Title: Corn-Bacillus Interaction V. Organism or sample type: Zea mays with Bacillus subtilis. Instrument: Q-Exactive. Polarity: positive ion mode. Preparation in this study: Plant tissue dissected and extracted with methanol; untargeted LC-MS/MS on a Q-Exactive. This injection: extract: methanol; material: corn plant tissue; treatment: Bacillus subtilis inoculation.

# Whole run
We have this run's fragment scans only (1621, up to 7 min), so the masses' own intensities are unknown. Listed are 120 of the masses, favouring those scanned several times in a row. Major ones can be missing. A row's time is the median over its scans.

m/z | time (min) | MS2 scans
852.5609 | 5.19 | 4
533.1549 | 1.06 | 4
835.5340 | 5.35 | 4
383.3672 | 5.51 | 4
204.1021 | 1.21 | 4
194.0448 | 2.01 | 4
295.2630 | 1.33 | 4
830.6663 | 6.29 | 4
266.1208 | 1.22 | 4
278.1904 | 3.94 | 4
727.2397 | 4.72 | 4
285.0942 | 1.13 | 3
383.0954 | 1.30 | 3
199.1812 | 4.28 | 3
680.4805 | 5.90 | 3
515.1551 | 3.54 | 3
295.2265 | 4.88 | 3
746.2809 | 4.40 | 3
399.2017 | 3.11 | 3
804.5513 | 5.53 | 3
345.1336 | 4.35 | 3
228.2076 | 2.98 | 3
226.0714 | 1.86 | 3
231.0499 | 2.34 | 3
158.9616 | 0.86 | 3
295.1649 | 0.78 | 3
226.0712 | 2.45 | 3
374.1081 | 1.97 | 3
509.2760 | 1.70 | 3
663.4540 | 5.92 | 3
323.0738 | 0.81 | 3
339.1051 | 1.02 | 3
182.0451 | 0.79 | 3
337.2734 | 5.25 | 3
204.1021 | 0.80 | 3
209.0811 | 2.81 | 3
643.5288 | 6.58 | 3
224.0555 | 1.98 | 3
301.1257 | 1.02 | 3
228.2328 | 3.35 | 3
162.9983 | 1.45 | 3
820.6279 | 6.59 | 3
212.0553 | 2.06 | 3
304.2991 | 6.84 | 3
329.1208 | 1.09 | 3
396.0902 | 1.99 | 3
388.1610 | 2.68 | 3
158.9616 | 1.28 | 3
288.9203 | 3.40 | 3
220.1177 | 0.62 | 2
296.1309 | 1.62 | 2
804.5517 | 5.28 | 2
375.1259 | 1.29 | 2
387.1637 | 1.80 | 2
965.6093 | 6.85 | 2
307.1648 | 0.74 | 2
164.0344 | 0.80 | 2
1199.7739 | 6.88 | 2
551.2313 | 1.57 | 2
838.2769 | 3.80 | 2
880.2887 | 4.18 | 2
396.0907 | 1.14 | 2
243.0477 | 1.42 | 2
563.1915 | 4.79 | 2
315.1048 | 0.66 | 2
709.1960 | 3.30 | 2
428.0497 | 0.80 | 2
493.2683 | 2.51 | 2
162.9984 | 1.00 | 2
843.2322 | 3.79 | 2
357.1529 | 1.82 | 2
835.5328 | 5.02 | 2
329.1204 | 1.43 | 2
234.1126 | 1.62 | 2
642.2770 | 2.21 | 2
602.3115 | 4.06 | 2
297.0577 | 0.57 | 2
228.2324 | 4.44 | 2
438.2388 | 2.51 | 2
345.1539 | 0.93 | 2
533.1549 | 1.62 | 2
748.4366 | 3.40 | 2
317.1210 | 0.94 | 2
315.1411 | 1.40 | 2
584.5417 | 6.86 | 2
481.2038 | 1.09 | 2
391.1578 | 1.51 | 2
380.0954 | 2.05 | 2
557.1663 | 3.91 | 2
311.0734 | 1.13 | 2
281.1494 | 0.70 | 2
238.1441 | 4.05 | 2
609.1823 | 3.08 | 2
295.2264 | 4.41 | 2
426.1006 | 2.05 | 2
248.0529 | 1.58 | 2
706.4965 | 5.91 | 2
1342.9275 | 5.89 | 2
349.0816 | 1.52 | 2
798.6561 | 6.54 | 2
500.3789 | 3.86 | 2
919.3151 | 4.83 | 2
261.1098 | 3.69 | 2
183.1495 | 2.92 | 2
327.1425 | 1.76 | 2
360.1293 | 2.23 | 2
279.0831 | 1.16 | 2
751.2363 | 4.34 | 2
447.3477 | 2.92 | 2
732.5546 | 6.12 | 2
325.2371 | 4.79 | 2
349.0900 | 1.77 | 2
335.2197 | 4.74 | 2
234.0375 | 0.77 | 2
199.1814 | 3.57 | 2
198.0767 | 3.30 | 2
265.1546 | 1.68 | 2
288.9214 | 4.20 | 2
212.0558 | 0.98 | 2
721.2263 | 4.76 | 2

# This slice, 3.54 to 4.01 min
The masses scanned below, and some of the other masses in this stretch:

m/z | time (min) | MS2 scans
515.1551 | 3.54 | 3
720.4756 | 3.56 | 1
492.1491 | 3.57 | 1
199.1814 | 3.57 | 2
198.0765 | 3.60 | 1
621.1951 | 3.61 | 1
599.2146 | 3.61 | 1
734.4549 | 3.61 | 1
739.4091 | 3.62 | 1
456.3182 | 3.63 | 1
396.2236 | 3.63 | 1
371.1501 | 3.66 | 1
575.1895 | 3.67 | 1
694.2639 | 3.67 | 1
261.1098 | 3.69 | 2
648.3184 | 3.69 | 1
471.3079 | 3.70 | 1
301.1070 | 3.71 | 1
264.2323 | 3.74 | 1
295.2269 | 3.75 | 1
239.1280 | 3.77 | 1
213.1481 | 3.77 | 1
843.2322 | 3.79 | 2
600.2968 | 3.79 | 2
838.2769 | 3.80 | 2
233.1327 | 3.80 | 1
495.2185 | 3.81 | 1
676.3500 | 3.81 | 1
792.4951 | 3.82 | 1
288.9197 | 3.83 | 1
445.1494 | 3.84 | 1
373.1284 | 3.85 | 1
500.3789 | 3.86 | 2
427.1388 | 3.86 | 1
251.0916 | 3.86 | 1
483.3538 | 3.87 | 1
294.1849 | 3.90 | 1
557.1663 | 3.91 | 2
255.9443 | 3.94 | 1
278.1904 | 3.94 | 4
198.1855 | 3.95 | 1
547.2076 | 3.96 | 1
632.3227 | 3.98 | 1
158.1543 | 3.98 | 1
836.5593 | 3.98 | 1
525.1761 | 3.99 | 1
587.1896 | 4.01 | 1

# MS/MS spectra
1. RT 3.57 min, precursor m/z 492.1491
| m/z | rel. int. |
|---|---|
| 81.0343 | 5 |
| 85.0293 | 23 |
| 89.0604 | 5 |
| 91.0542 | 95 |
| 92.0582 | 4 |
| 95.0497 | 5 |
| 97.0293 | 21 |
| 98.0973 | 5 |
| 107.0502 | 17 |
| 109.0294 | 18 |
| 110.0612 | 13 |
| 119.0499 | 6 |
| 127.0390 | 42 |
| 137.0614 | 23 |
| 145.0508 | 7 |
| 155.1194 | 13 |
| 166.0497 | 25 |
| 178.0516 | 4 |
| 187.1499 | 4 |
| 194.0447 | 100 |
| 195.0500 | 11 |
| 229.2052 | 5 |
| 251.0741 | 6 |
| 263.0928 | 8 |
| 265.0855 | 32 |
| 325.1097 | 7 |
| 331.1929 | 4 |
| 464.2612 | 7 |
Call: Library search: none. Formula: undetermined. Fragments with one fitting formula: 127.0390 C6H7O3+, 98.0973 C6H12N+, 97.0293 C5H5O2+, 91.0542 C7H7+, 85.0293 C4H5O2+. Possible markers: 91.0542 (benzyl or tropylium).

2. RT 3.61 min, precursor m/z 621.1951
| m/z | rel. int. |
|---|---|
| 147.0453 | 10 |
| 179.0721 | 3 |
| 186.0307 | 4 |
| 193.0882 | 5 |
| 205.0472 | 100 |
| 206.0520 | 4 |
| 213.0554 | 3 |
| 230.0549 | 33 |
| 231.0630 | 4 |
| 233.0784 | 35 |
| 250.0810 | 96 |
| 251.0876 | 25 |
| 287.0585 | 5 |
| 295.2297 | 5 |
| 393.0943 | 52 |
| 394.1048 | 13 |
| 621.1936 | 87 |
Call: Ion C31H34NaO12+, likely [M+Na]+ of C31H34O12; structure open. (p = 0.98).
Chance of each structure for C31H34O12 [M+Na]+: COc1cc(C(O)C(CO)Oc2c(OC)cc(C3Oc4c(O)cc(C=CC=O)cc4C3CO)cc2OC)cc(OC)c1O (in silico) (0.12) | COc1cc(C(O)C(CO)Oc2c(OC)cc(C3Oc4c(OC)cc(C=CC(=O)O)cc4C3CO)cc2OC)ccc1O (in silico) (0.03) | not listed (0.85)

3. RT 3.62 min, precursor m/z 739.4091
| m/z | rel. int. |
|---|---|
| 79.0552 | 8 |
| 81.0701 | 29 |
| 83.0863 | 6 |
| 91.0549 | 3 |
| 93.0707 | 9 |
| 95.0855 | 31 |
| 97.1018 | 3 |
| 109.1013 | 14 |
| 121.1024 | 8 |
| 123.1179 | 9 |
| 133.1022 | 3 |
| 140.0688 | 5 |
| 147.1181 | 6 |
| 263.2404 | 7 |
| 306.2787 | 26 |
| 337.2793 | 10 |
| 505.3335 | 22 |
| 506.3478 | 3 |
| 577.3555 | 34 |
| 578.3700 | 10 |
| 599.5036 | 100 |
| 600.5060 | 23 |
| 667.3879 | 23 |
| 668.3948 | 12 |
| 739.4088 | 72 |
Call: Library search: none. Formula: undetermined. Neutral losses: C6H10O5 to 577.3555. Fragments with one fitting formula: 109.1013 C8H13+, 95.0855 C7H11+, 93.0707 C7H9+, 83.0863 C6H11+, 81.0701 C6H9+.

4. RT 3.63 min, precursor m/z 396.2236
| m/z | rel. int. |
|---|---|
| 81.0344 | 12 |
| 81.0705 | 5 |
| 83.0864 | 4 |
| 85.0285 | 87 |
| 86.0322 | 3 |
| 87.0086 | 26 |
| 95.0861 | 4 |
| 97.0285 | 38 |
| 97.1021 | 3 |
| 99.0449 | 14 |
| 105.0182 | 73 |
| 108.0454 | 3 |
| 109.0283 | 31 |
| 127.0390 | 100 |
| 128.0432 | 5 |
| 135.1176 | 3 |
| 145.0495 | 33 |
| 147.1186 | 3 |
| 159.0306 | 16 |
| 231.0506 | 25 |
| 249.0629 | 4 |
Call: Ion C17H34NO9+, likely [M+NH4]+ of C17H30O9; structure open. (p = 1.00).
Chance of each structure for C17H30O9 [M+NH4]+: CCCCCCCCOC1OC(COC(=O)CC(=O)O)C(O)C(O)C1O (in silico) (0.17) | not listed (0.83)

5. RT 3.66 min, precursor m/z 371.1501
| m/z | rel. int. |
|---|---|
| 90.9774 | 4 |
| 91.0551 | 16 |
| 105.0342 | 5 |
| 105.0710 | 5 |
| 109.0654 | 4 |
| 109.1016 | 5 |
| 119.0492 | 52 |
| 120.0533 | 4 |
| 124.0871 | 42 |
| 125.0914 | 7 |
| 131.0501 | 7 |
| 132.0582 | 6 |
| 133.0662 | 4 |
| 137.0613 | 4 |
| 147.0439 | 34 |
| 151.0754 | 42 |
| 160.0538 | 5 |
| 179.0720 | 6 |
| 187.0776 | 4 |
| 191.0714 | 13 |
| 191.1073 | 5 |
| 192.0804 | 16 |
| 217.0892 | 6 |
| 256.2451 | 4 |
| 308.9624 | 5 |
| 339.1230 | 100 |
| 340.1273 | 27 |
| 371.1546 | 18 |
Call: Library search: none. Formula: undetermined. Neutral losses: CH4O to 339.1230. Fragments with one fitting formula: 91.0551 C7H7+. Possible markers: 91.0551 (benzyl or tropylium).

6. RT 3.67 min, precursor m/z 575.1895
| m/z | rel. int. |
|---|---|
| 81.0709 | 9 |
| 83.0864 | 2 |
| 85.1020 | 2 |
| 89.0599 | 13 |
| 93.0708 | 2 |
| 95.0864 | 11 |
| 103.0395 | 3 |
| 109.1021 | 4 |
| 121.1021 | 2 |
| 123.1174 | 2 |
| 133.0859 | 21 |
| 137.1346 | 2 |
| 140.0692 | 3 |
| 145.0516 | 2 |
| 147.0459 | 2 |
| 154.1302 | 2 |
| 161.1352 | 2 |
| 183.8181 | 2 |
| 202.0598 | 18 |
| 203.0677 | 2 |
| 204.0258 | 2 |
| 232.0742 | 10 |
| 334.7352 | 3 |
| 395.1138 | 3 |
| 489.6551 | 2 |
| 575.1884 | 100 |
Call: Ion C30H32NaO10+, likely [M+Na]+ of C30H32O10; structure open. This ion alone may not settle the call. (p = 0.84)

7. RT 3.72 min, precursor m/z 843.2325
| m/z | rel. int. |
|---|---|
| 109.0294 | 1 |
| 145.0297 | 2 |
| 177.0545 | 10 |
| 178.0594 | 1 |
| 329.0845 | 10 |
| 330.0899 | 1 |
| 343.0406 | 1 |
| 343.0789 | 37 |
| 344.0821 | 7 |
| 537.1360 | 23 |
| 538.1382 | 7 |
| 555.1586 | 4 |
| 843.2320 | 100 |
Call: Smiglaside C (Not validated), COc1cc(C=CC(=O)OCC2OC(CO)(OC3OC(COC(C)=O)C(OC(C)=O)C(O)C3OC(C)=O)C(OC(=O)C=Cc3ccc(O)c(OC)c3)C2O)ccc1O or a close isomer (C38H44O20, [M+Na]+). (p = 0.95).
Chance of each structure for C38H44O20 [M+Na]+: Smiglaside C (Not validated), COc1cc(C=CC(=O)OCC2OC(CO)(OC3OC(COC(C)=O)C(OC(C)=O)C(O)C3OC(C)=O)C(OC(=O)C=Cc3ccc(O)c(OC)c3)C2O)ccc1O (0.42) | COc1cc(C=CC(=O)OCC2OC(COC(C)=O)(OC3OC(COC(C)=O)C(O)C(O)C3OC(C)=O)C(OC(=O)C=Cc3ccc(O)c(OC)c3)C2O)ccc1O (0.04) | not listed (0.54)

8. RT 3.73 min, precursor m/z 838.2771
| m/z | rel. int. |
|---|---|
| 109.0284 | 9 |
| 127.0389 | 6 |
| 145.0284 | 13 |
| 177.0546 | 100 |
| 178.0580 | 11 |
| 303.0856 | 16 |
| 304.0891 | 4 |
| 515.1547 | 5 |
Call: Appears at about the same time as scan 7, and the two masses fit one molecule, C38H44O20, as [M+Na]+ there and [M+NH4]+ here. Smiglaside C (Not validated), COc1cc(C=CC(=O)OCC2OC(CO)(OC3OC(COC(C)=O)C(OC(C)=O)C(O)C3OC(C)=O)C(OC(=O)C=Cc3ccc(O)c(OC)c3)C2O)ccc1O or a close isomer (C38H44O20, [M+NH4]+). (p = 0.99).
Chance of each structure for C38H44O20 [M+NH4]+: Smiglaside C (Not validated), COc1cc(C=CC(=O)OCC2OC(CO)(OC3OC(COC(C)=O)C(OC(C)=O)C(O)C3OC(C)=O)C(OC(=O)C=Cc3ccc(O)c(OC)c3)C2O)ccc1O (0.35) | COc1cc(C=CC(=O)OCC2OC(COC(C)=O)(OC3OC(COC(C)=O)C(O)C(O)C3O)C(OC(=O)C=Cc3ccc(O)c(OC)c3)C2OC(C)=O)ccc1O (0.03) | not listed (0.62)

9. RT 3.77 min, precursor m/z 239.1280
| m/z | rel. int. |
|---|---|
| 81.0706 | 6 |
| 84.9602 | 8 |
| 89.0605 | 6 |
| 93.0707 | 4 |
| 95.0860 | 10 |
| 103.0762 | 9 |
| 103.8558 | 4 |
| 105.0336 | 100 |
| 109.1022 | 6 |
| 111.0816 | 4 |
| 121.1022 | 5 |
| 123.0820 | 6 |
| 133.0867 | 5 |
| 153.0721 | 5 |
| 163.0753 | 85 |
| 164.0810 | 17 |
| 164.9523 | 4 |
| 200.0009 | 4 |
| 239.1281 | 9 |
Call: Ion C13H19O4+, likely [M+H]+ of C13H18O4; structure open. (p = 0.93).
Chance of each structure for C13H18O4 [M+H]+: 2-[2-(2-methoxyethoxy)ethoxy]-1-phenylethanone, COCCOCCOCC(=O)c1ccccc1 (0.14) | 1-(2-hydroxypropoxy)propan-2-yl benzoate, CC(O)COCC(C)OC(=O)c1ccccc1 (0.09) | not listed (0.77)

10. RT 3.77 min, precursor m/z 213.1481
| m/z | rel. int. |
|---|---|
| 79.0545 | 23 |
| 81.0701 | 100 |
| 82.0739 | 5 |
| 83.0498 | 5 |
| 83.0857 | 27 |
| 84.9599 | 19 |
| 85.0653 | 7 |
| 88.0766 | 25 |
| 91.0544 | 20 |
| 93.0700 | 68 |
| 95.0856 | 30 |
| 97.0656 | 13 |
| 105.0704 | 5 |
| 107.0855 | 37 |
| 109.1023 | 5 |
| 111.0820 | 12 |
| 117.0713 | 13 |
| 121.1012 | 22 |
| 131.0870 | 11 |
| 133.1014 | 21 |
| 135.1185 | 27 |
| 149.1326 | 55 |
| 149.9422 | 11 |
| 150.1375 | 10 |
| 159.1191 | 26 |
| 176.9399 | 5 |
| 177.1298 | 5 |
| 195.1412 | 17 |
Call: The ion is C12H21O3+. (p = 1.00)

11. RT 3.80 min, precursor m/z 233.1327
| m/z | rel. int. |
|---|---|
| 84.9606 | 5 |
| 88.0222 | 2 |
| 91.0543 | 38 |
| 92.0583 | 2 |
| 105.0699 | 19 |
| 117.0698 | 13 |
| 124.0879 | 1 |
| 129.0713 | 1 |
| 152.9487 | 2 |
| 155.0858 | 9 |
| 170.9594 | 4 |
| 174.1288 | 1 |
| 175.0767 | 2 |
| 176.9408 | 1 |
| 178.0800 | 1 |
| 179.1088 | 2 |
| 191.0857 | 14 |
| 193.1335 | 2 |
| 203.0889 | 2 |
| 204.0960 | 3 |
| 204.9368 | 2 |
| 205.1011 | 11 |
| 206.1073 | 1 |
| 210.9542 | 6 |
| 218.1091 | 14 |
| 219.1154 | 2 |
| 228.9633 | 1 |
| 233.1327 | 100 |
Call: The ion is C18H17+. (p = 1.00).
Chance of each structure: C=CC=C1c2ccccc2CCc2ccccc21 as [M+H]+ (0.11) | OCCC=C1c2ccccc2CCc2ccccc21 as [M+H-H2O]+ (0.03) | not listed (0.86)

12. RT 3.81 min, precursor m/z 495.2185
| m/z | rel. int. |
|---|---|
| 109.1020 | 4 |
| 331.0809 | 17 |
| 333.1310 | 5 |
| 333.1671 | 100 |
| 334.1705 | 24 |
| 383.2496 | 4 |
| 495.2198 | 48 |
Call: Ion C23H36NaO10+, likely [M+Na]+ of C23H36O10; structure open. (p = 0.88)

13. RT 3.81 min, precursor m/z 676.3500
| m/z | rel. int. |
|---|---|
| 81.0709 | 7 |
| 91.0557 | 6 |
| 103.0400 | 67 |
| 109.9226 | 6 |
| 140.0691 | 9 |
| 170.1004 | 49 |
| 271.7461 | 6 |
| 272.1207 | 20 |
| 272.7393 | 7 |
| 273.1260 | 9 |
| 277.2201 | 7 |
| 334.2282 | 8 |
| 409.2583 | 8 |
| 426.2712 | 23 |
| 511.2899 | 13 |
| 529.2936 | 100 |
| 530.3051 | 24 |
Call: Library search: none. Tentative formulas, best first: C34H55NNaO9S+ 0.13.

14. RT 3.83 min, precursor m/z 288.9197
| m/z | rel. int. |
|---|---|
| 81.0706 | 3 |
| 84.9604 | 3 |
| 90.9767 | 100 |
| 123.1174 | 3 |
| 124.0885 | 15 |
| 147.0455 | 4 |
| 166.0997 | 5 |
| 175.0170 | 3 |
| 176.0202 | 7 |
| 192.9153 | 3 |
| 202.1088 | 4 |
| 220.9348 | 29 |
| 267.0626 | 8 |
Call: Likely inorganic or metal-containing ion. (p = 0.80)

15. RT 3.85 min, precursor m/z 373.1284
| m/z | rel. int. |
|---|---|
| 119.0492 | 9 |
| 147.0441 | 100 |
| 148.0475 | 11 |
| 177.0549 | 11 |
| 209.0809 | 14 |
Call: Ion C20H21O7+, likely [M+H]+ of C20H20O7; structure open. (p = 0.90)

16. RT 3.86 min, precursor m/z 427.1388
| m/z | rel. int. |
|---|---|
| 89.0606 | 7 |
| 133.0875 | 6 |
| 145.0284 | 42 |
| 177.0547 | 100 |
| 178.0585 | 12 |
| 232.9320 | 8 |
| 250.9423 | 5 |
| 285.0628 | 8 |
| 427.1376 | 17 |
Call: The ion is C23H23O8+. This ion alone may not settle the call. (p = 0.97)

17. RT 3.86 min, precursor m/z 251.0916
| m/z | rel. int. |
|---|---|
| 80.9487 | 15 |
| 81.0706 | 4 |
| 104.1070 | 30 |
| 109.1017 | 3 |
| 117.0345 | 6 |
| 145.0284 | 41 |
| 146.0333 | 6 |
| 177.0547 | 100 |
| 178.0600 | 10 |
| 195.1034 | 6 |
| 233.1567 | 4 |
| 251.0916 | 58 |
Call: Tentative composition C13H15O5+. (p = 0.57).
Chance of each structure: 1-feruloyl-glycerol, COc1cc(C=CC(=O)OCC(O)CO)ccc1O as [M+H-H2O]+ (0.10) | COc1cc(C=CC(=O)OCC2CO2)ccc1O as [M+H]+ (0.06) | not listed (0.84)

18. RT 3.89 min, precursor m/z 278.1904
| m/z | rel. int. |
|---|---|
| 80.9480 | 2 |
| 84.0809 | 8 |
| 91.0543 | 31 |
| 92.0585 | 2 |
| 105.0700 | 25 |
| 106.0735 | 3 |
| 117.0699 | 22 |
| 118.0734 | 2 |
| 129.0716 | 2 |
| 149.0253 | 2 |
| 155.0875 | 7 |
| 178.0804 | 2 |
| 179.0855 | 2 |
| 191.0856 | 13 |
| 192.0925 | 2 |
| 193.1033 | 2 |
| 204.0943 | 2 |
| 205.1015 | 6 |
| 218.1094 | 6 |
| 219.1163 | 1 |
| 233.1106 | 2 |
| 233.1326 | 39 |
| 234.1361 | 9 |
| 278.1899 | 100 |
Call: The ion is C20H24N+. (p = 1.00)

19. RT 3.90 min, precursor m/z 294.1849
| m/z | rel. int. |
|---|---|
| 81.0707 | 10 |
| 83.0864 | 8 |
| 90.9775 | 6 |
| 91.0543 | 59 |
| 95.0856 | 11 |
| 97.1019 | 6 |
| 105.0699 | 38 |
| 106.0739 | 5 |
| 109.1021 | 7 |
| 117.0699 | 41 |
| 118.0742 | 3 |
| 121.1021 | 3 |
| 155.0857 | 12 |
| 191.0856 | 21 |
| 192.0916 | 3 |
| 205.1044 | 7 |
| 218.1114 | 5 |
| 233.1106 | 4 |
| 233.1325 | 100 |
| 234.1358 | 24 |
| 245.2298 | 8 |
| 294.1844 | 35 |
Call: The ion is C20H24NO+. (p = 1.00)

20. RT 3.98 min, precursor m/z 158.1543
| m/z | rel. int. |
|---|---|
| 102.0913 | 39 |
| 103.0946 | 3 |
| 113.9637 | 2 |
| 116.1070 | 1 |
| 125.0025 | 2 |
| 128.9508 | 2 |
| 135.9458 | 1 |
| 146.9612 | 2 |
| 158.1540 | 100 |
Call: Ion C9H20NO+, likely [M+H]+ of C9H19NO; structure open. (p = 0.97)

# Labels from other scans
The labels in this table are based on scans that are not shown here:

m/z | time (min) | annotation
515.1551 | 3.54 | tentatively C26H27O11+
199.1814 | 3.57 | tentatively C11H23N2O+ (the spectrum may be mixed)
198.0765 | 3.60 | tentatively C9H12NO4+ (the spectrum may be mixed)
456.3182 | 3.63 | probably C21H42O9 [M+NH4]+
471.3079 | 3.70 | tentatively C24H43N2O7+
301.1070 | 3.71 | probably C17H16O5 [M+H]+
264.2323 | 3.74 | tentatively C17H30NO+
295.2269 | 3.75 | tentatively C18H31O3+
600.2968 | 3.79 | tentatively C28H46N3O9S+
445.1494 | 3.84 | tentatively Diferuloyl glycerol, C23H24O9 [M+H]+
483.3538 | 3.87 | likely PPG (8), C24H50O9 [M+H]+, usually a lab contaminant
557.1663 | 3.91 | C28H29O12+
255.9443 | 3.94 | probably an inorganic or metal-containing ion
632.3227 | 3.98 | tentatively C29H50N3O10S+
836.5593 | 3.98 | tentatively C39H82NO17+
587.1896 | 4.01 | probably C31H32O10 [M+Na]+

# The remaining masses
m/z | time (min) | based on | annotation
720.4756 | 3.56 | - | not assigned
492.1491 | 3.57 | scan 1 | not assigned
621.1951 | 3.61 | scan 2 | probably C31H34O12 [M+Na]+
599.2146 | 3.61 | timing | probably [M+H]+ of the molecule that gives 621.1951 (C31H34O12)
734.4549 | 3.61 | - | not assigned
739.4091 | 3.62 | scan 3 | not assigned
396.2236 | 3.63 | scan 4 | probably C17H30O9 [M+NH4]+
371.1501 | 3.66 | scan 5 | not assigned
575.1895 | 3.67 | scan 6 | probably C30H32O10 [M+Na]+
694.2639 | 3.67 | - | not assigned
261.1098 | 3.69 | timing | probably [M+Na]+ of the molecule that gives 239.1280 (C13H18O4)
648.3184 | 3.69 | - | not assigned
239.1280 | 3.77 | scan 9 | probably C13H18O4 [M+H]+
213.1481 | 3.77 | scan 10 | C12H21O3+
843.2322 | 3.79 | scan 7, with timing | probably [M+Na]+ of the molecule that gives 838.2769 (Smiglaside C (Not validated) or an isomer)
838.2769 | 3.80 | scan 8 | Smiglaside C (Not validated) or an isomer, C38H44O20 [M+NH4]+
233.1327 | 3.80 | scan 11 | C18H17+
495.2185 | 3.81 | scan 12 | probably C23H36O10 [M+Na]+
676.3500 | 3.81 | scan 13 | not assigned
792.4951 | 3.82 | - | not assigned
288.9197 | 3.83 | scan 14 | probably an inorganic or metal-containing ion
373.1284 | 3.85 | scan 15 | probably C20H20O7 [M+H]+
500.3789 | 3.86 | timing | probably [M+NH4]+ of the molecule that gives 483.3538 (likely PPG (8)), usually a lab contaminant
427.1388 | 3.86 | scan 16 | probably C23H23O8+
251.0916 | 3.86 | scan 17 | tentatively C13H15O5+
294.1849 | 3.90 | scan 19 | C20H24NO+
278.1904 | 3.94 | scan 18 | C20H24N+
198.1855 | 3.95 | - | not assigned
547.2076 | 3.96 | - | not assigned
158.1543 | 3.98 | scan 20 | probably C9H19NO [M+H]+
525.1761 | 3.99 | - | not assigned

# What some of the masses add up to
- At 3.61 min, 2 masses probably come from one molecule, C31H34O12: 621.1951 [M+Na]+ and 599.2146 [M+H]+.
- At 3.77 min, 2 masses probably come from one molecule, C13H18O4: 239.1280 [M+H]+ and 261.1098 [M+Na]+.
- At 3.80 min, 2 masses probably come from one molecule, Smiglaside C (Not validated) or an isomer (C38H44O20): 838.2769 [M+NH4]+ and 843.2322 [M+Na]+.
- At 3.87 min, 2 masses probably come from one molecule, likely PPG (8) (C24H50O9), usually a lab contaminant: 483.3538 [M+H]+ and 500.3789 [M+NH4]+.